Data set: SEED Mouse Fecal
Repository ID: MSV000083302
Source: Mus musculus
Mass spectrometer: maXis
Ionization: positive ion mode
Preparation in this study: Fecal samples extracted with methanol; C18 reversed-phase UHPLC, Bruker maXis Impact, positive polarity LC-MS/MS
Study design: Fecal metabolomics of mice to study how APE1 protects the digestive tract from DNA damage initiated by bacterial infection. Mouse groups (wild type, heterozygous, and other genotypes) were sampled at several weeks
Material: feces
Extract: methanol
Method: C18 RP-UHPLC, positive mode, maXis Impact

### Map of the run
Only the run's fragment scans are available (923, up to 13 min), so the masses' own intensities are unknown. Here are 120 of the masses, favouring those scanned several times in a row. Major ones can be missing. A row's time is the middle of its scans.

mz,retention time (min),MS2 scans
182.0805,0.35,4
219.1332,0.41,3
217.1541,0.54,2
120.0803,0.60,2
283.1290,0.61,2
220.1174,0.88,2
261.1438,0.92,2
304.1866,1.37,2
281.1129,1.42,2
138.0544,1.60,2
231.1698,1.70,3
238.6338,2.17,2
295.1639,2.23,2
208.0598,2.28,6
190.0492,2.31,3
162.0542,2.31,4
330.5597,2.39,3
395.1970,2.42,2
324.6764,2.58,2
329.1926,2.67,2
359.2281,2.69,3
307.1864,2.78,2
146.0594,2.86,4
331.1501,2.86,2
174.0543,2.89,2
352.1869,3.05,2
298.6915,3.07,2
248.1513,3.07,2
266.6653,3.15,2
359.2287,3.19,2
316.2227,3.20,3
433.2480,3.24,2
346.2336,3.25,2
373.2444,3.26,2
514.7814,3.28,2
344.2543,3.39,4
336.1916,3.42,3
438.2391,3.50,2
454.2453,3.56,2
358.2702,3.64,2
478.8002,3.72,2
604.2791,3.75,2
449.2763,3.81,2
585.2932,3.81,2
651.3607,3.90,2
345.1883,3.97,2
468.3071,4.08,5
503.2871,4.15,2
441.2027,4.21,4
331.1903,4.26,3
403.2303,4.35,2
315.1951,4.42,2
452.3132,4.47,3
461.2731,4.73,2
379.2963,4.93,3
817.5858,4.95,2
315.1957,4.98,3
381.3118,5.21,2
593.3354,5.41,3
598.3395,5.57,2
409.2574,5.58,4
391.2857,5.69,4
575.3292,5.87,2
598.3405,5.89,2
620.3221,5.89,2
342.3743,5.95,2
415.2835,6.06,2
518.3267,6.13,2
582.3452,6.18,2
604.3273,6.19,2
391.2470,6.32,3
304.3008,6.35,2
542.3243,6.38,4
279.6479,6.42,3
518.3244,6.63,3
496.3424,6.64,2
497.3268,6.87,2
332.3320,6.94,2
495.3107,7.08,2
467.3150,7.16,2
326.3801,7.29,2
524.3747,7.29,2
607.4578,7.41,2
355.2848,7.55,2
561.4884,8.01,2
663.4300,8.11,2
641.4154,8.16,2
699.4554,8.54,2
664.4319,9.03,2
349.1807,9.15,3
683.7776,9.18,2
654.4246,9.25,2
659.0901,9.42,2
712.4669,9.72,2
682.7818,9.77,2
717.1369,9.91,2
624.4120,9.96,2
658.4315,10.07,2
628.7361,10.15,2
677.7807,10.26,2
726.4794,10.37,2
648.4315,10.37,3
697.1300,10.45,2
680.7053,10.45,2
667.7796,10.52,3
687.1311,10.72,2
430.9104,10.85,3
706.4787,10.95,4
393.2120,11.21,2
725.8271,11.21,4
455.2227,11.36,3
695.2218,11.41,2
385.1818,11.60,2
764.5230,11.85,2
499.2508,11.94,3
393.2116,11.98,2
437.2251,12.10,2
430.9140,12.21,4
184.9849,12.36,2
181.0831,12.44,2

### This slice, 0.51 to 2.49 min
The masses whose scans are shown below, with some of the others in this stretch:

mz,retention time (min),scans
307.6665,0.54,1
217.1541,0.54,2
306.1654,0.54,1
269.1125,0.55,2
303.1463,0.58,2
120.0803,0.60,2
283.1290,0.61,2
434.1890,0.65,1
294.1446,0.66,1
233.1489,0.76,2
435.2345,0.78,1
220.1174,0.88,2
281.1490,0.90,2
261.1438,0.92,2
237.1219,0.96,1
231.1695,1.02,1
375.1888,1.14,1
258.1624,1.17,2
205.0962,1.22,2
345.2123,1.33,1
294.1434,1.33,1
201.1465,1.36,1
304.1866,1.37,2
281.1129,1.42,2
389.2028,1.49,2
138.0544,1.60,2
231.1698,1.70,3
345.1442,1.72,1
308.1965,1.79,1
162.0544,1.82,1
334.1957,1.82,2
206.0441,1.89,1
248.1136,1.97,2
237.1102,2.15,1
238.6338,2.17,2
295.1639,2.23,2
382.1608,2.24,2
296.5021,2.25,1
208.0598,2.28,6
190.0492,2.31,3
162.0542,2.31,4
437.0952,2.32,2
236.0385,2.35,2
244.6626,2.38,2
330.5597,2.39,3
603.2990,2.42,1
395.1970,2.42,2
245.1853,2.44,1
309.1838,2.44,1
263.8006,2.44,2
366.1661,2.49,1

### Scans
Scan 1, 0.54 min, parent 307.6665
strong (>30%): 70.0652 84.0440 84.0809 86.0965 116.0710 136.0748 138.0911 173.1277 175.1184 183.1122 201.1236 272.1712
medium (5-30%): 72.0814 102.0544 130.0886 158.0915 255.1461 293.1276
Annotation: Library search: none. No confident formula. Low-mass fragments fit 102.0544 C4H8NO2+, 86.0965 C5H12N+, 84.0809 C5H10N+, 84.0440 C4H6NO+, 72.0814 C4H10N+, 70.0652 C4H8N+. Possible markers: 86.0965 (leucine or isoleucine immonium), 84.0809 (lysine or pipecolate immonium), 84.0440 (glutamate or glutamine fragment).

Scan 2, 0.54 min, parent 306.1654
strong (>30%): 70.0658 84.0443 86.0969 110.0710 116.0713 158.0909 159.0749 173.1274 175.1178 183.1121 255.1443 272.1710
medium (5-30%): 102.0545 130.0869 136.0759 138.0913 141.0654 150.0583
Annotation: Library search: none. No confident formula. Low-mass fragments fit 141.0654 C6H9N2O2+, 130.0869 C6H12NO2+, 116.0713 C5H10NO2+, 102.0545 C4H8NO2+, 86.0969 C5H12N+, 84.0443 C4H6NO+, 70.0658 C4H8N+. Possible markers: 86.0969 (leucine or isoleucine immonium), 84.0443 (glutamate or glutamine fragment), 70.0658 (proline immonium).

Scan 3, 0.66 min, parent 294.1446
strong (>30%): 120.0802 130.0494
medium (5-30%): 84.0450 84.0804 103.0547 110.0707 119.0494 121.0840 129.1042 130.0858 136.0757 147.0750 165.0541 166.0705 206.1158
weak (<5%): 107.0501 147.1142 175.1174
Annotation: [M+H]+ of C14H19N3O4; probably Phe-Gln, NC(=O)CCC(NC(=O)C(N)Cc1ccccc1)C(=O)O or a near isomer. Likely class: Carboxylic acids and derivatives.
Peak formulas, by exact mass: 84.0450: C4H6NO+; 84.0804: C5H10N+; 103.0547: C8H7+ loss of C6H13N3O4; 107.0501: C7H7O+ loss of C7H13N3O3; 110.0707: C5H8N3+ loss of C9H12O4; 119.0494: C8H7O+ loss of C6H13N3O3; 120.0802: C8H10N+ loss of C6H10N2O4; 130.0494: C5H8NO3+ loss of C9H12N2O; 130.0858: C6H12NO2+ loss of C8H8N2O2; 136.0757: C8H10NO+ loss of C6H10N2O3; 147.0750: C5H11N2O3+ loss of C9H9NO; 165.0541: C9H9O3+ loss of C5H11N3O; 206.1158: C12H16NO2+ loss of C2H4N2O2

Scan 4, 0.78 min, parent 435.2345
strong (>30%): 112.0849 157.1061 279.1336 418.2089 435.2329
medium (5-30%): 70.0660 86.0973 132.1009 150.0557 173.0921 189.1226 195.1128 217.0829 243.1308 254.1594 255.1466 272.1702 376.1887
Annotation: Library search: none. No confident formula. Neutral losses: NH3 to 418.2089. Low-mass fragments fit 86.0973 C5H12N+, 70.0660 C4H8N+. Possible markers: 86.0973 (leucine or isoleucine immonium), 70.0660 (proline immonium).

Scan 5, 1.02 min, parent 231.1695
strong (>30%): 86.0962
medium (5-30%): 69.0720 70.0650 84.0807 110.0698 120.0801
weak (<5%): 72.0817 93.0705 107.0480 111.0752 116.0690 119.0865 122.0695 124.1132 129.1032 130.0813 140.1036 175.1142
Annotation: [M+H]+ of C11H22N2O3; a weak lead is H-Ile-Val-OH, CCC(C)C(N)C(=O)NC(C(=O)O)C(C)C or something close to it. Likely class: Carboxylic acids and derivatives.
Peak formulas, by exact mass: 70.0650: C4H8N+ loss of C7H15NO3; 72.0817: C4H10N+ loss of C7H13NO3; 84.0807: C5H10N+ loss of C6H13NO3; 86.0962: C5H12N+ loss of C6H11NO3; 93.0705: C7H9+; 120.0801: C8H10N+
Candidates for C11H22N2O3 [M+H]+, with the chance of each: H-Ile-Val-OH, CCC(C)C(N)C(=O)NC(C(=O)O)C(C)C 49%; Leucylvaline, CC(C)CC(N)C(=O)NC(C(=O)O)C(C)C 6%; something else 45%

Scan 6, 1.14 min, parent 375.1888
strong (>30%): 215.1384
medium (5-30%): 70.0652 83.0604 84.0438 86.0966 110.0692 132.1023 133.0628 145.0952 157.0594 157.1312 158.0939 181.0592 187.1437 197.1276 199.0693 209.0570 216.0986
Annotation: C15H27N4O7+; most likely C15H26N4O7 as [M+H]+. No structure assigned. A better scan would help confirm this.
Peak formulas, by exact mass: 70.0652: C4H8N+; 83.0604: C4H7N2+; 84.0438: C4H6NO+; 86.0966: C5H12N+; 132.1023: C6H14NO2+; 133.0628: C7H7N3+•; 157.0594: C6H9N2O3+; 181.0592: C8H9N2O3+ loss of C7H18N2O4; 187.1437: C9H19N2O2+ loss of C6H8N2O5; 197.1276: C10H17N2O2+ loss of C5H10N2O5; 215.1384: C10H19N2O3+ loss of C5H8N2O4; 216.0986: C8H14N3O4+ loss of C7H13NO3
Candidates for C15H26N4O7 [M+H]+, with the chance of each: Asn-Glu-Leu, CC(C)CC(NC(=O)C(CCC(=O)O)NC(=O)C(N)CC(N)=O)C(=O)O 10%; Asn-Glu-Ile, CCC(C)C(NC(=O)C(CCC(=O)O)NC(=O)C(N)CC(N)=O)C(=O)O 6%; something else 84%

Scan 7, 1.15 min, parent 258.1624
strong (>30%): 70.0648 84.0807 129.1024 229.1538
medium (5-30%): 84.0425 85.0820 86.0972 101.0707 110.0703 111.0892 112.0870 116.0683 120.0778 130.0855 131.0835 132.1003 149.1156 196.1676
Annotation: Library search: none. No confident formula. Low-mass fragments fit 101.0707 C4H9N2O+, 86.0972 C5H12N+, 84.0807 C5H10N+, 70.0648 C4H8N+. Possible markers: 86.0972 (leucine or isoleucine immonium), 84.0807 (lysine or pipecolate immonium), 70.0648 (proline immonium).

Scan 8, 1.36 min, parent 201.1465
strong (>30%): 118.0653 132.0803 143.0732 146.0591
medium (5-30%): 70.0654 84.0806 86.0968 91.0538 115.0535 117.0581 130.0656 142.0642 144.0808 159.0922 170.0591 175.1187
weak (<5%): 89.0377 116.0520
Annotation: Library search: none. No confident formula.

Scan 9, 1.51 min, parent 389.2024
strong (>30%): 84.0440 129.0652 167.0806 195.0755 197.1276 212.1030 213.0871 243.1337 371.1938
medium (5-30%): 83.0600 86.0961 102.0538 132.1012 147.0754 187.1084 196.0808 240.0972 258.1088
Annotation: [M+H]+ of C16H28N4O7; a weak lead is Glu-Gln-Leu, CC(C)CC(NC(=O)C(CCC(N)=O)NC(=O)C(N)CCC(=O)O)C(=O)O or something close to it.
Peak formulas, by exact mass: 83.0600: C4H7N2+; 84.0440: C4H6NO+; 86.0961: C5H12N+; 129.0652: C5H9N2O2+; 132.1012: C6H14NO2+; 147.0754: C5H11N2O3+; 167.0806: C8H11N2O2+; 187.1084: C8H15N2O3+; 195.0755: C9H11N2O3+ loss of C7H18N2O4; 197.1276: C10H17N2O2+ loss of C6H12N2O5; 212.1030: C9H14N3O3+ loss of C7H15NO4; 213.0871: C9H13N2O4+ loss of C7H16N2O3; 240.0972: C10H14N3O4+ loss of C6H15NO3; 243.1337: C11H19N2O4+ loss of C5H10N2O3; 258.1088: C10H16N3O5+ loss of C6H13NO2; 371.1938: C16H27N4O6+ loss of H2O
Candidates for C16H28N4O7 [M+H]+, with the chance of each: Glu-Gln-Leu, CC(C)CC(NC(=O)C(CCC(N)=O)NC(=O)C(N)CCC(=O)O)C(=O)O 19%; Gln-Glu-Ile, CCC(C)C(NC(=O)C(CCC(=O)O)NC(=O)C(N)CCC(N)=O)C(=O)O 6%; Gln-Glu-Leu, CC(C)CC(NC(=O)C(CCC(=O)O)NC(=O)C(N)CCC(N)=O)C(=O)O 5%; Glu-Gln-Ile, CCC(C)C(NC(=O)C(CCC(N)=O)NC(=O)C(N)CCC(=O)O)C(=O)O 4%; something else 66%

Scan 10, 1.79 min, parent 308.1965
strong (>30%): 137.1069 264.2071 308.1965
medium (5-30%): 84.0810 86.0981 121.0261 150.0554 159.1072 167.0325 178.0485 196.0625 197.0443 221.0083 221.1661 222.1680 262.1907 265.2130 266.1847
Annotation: Tentative composition C16H26N3O3+.
Peak formulas, by exact mass: 84.0810: C5H10N+; 121.0261: C5H3N3O+•; 137.1069: C8H13N2+ loss of C8H13NO3; 150.0554: C8H8NO2+ loss of C8H18N2O; 178.0485: C9H8NO3+ loss of C7H18N2; 221.1661: C13H21N2O+ loss of C3H5NO2; 262.1907: C15H24N3O+ loss of CH2O2; 264.2071: C15H26N3O+ loss of CO2; 266.1847: C14H24N3O2+ loss of C2H2O; 308.1965: C16H26N3O3+ precursor

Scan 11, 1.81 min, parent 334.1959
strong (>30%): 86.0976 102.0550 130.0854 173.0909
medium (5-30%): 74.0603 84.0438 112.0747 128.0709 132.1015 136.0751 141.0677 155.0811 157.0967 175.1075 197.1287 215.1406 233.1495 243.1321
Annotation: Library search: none. No confident formula. Neutral losses: C3H9NO2 to 243.1321. Low-mass fragments fit 102.0550 C4H8NO2+, 84.0438 C4H6NO+, 74.0603 C3H8NO+. Possible markers: 84.0438 (glutamate or glutamine fragment).

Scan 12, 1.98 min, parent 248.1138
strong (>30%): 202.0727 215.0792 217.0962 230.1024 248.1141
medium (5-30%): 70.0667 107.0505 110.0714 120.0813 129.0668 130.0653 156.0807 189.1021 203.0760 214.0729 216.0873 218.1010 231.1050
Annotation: C11H14N5O2+; most likely C11H13N5O2 as [M+H]+. No structure assigned.
Peak formulas, by exact mass: 110.0714: C5H8N3+ loss of C6H6N2O2; 120.0813: C8H10N+ loss of C3H4N4O2; 129.0668: C5H9N2O2+ loss of C6H5N3; 130.0653: C9H8N+ loss of C2H6N4O2; 202.0727: C9H8N5O+ loss of C2H6O; 214.0729: C10H8N5O+; 215.0792: C10H9N5O+•; 216.0873: C10H10N5O+ loss of CH4O; 217.0962: C10H11N5O+•; 230.1024: C11H12N5O+ loss of H2O; 248.1141: C11H14N5O2+ precursor
Candidates for C11H13N5O2 [M+H]+, with the chance of each: CC(CO)c1cn2c3nc[nH]c3c(=O)n(C)c2n1 (in silico) 14%; something else 86%

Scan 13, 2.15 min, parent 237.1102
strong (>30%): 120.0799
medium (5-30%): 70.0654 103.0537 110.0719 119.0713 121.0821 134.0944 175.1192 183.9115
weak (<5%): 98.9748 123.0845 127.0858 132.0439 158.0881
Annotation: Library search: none. No confident formula. Low-mass fragments fit 103.0537 C8H7+, 70.0654 C4H8N+.

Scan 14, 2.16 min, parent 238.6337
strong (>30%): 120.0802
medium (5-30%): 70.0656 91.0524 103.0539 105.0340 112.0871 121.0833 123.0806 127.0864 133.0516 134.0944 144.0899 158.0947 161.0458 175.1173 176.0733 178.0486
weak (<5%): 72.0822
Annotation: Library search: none. No confident formula.

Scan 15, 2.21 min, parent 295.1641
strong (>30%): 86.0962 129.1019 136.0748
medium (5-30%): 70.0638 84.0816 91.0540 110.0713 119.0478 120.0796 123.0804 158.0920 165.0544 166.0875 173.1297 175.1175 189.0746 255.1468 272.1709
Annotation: Tentative composition C15H23N2O4+.
Peak formulas, by exact mass: 84.0816: C5H10N+; 86.0962: C5H12N+; 91.0540: C7H7+; 119.0478: C8H7O+ loss of C7H16N2O3; 120.0796: C8H10N+ loss of C7H13NO4; 123.0804: C8H11O+ loss of C7H12N2O3; 129.1019: C6H13N2O+ loss of C9H10O3; 136.0748: C8H10NO+ loss of C7H13NO3; 165.0544: C9H9O3+ loss of C6H14N2O; 255.1468: C13H21NO4+•

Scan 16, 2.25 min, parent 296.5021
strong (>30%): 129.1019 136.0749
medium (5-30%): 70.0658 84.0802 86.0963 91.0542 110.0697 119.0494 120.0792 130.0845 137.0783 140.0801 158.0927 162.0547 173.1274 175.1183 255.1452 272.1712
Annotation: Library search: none. No confident formula. Low-mass fragments fit 91.0542 C7H7+, 86.0963 C5H12N+, 84.0802 C5H10N+, 70.0658 C4H8N+. Possible markers: 91.0542 (benzyl or tropylium), 86.0963 (leucine or isoleucine immonium), 84.0802 (lysine or pipecolate immonium).

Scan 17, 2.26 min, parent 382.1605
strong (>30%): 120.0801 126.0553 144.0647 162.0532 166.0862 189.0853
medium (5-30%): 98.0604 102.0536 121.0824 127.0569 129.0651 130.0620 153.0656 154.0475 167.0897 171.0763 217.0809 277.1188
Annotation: [M+H]+ of C17H23N3O7; a weak lead is Glu-Ser-Phe, NC(CCC(=O)O)C(=O)NC(CO)C(=O)NC(Cc1ccccc1)C(=O)O or something close to it.
Peak formulas, by exact mass: 98.0604: C5H8NO+; 102.0536: C4H8NO2+; 120.0801: C8H10N+; 126.0553: C6H8NO2+; 129.0651: C5H9N2O2+; 144.0647: C6H10NO3+; 153.0656: C7H9N2O2+; 166.0862: C9H12NO2+; 171.0763: C7H11N2O3+; 217.0809: C8H13N2O5+ loss of C9H11NO2; 277.1188: C14H17N2O4+ loss of C3H7NO3

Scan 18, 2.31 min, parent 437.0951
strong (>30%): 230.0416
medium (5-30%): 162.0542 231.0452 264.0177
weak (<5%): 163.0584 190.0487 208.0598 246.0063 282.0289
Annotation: Tentative composition C20H18N2NaO8+.
Peak formulas, by exact mass: 162.0542: C9H8NO2+; 230.0416: C10H9NNaO4+

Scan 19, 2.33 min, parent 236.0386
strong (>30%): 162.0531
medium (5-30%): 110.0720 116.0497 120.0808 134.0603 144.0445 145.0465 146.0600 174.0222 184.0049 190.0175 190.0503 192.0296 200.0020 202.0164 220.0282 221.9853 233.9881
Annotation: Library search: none. No confident formula. Low-mass fragments fit 116.0497 C8H6N+.

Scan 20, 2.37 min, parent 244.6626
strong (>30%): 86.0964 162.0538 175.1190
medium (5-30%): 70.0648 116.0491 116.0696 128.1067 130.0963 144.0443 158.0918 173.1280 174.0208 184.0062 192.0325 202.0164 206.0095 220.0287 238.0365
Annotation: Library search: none. No confident formula.

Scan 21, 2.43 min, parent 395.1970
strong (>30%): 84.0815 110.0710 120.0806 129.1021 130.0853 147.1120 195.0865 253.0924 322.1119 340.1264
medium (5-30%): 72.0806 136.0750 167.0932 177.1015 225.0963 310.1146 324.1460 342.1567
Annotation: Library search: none. No confident formula. Low-mass fragments fit 147.1120 C6H15N2O2+, 120.0806 C8H10N+, 84.0815 C5H10N+, 72.0806 C4H10N+. Possible markers: 120.0806 (phenylalanine immonium), 84.0815 (lysine or pipecolate immonium).

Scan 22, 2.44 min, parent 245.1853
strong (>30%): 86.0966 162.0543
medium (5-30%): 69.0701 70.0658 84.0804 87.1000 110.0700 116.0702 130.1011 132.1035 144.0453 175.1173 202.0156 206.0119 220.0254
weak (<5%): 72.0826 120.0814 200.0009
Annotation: C12H25N2O3+; most likely C12H24N2O3 as [M+H]+. No structure assigned. Likely class: Carboxylic acids and derivatives.
Peak formulas, by exact mass: 69.0701: C5H9+ loss of C7H16N2O3; 70.0658: C4H8N+ loss of C8H17NO3; 84.0804: C5H10N+ loss of C7H15NO3; 86.0966: C5H12N+ loss of C7H13NO3; 116.0702: C5H10NO2+ loss of C7H15NO; 120.0814: C8H10N+
Candidates for C12H24N2O3 [M+H]+, with the chance of each: Isoleucylisoleucine, CCC(C)C(N)C(=O)NC(C(=O)O)C(C)CC 11%; H-Leu-Ile-OH, CCC(C)C(NC(=O)C(N)CC(C)C)C(=O)O 4%; something else 85%

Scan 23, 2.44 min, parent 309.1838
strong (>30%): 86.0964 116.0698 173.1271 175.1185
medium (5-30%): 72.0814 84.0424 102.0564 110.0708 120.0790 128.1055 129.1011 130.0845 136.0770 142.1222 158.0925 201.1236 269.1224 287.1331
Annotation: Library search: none. No confident formula. Low-mass fragments fit 116.0698 C5H10NO2+, 86.0964 C5H12N+, 72.0814 C4H10N+. Possible markers: 86.0964 (leucine or isoleucine immonium).

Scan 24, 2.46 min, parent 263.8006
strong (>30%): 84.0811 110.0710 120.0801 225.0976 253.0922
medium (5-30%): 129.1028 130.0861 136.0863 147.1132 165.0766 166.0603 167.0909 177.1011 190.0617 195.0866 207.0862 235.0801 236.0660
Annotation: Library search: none. No confident formula.

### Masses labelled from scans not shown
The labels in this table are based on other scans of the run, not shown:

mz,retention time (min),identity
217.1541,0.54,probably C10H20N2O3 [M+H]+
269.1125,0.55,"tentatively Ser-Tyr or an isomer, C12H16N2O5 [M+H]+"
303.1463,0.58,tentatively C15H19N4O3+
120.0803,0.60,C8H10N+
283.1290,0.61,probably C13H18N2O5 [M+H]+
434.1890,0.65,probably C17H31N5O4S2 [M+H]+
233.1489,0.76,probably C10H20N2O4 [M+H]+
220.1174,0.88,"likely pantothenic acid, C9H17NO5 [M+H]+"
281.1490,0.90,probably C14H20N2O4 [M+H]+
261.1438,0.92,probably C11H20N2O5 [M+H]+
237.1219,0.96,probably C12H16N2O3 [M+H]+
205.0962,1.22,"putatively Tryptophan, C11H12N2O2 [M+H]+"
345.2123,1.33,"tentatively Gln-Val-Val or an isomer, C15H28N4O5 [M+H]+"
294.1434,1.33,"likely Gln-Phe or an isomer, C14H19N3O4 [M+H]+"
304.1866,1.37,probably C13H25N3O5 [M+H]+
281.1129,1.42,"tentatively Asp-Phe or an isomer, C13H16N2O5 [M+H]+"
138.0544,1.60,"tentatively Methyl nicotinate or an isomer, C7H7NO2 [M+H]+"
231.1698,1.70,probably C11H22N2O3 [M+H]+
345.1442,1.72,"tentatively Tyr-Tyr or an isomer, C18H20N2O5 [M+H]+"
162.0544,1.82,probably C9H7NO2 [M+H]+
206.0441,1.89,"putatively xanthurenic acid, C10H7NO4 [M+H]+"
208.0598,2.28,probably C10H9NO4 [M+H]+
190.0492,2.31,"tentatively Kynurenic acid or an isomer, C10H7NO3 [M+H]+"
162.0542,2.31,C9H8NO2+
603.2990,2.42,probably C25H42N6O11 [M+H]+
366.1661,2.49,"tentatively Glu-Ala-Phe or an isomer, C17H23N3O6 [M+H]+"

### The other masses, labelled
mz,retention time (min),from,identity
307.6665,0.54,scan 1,unlabelled
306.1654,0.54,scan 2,unlabelled
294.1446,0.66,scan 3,"likely Phe-Gln or an isomer, C14H19N3O4 [M+H]+"
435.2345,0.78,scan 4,unlabelled
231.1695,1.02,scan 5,"tentatively H-Ile-Val-OH or an isomer, C11H22N2O3 [M+H]+"
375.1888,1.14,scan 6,probably C15H26N4O7 [M+H]+
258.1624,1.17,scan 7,unlabelled
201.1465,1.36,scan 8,unlabelled
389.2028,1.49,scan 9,"tentatively Glu-Gln-Leu or an isomer, C16H28N4O7 [M+H]+"
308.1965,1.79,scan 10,tentatively C16H26N3O3+
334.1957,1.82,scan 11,unlabelled
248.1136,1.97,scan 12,probably C11H13N5O2 [M+H]+
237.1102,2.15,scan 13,unlabelled
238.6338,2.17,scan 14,unlabelled
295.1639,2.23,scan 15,tentatively C15H23N2O4+
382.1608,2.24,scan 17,"tentatively Glu-Ser-Phe or an isomer, C17H23N3O7 [M+H]+"
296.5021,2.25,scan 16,unlabelled
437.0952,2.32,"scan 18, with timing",probably [2M+Na]+ of the molecule that gives 208.0598 (C10H9NO4)
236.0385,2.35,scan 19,unlabelled
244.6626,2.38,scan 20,unlabelled
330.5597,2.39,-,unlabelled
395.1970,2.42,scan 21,unlabelled
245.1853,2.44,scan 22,probably C12H24N2O3 [M+H]+
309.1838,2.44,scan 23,unlabelled
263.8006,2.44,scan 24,unlabelled

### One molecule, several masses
- At 2.28 min, 2 masses probably come from one molecule, C10H9NO4: 208.0598 [M+H]+ and 437.0952 [2M+Na]+.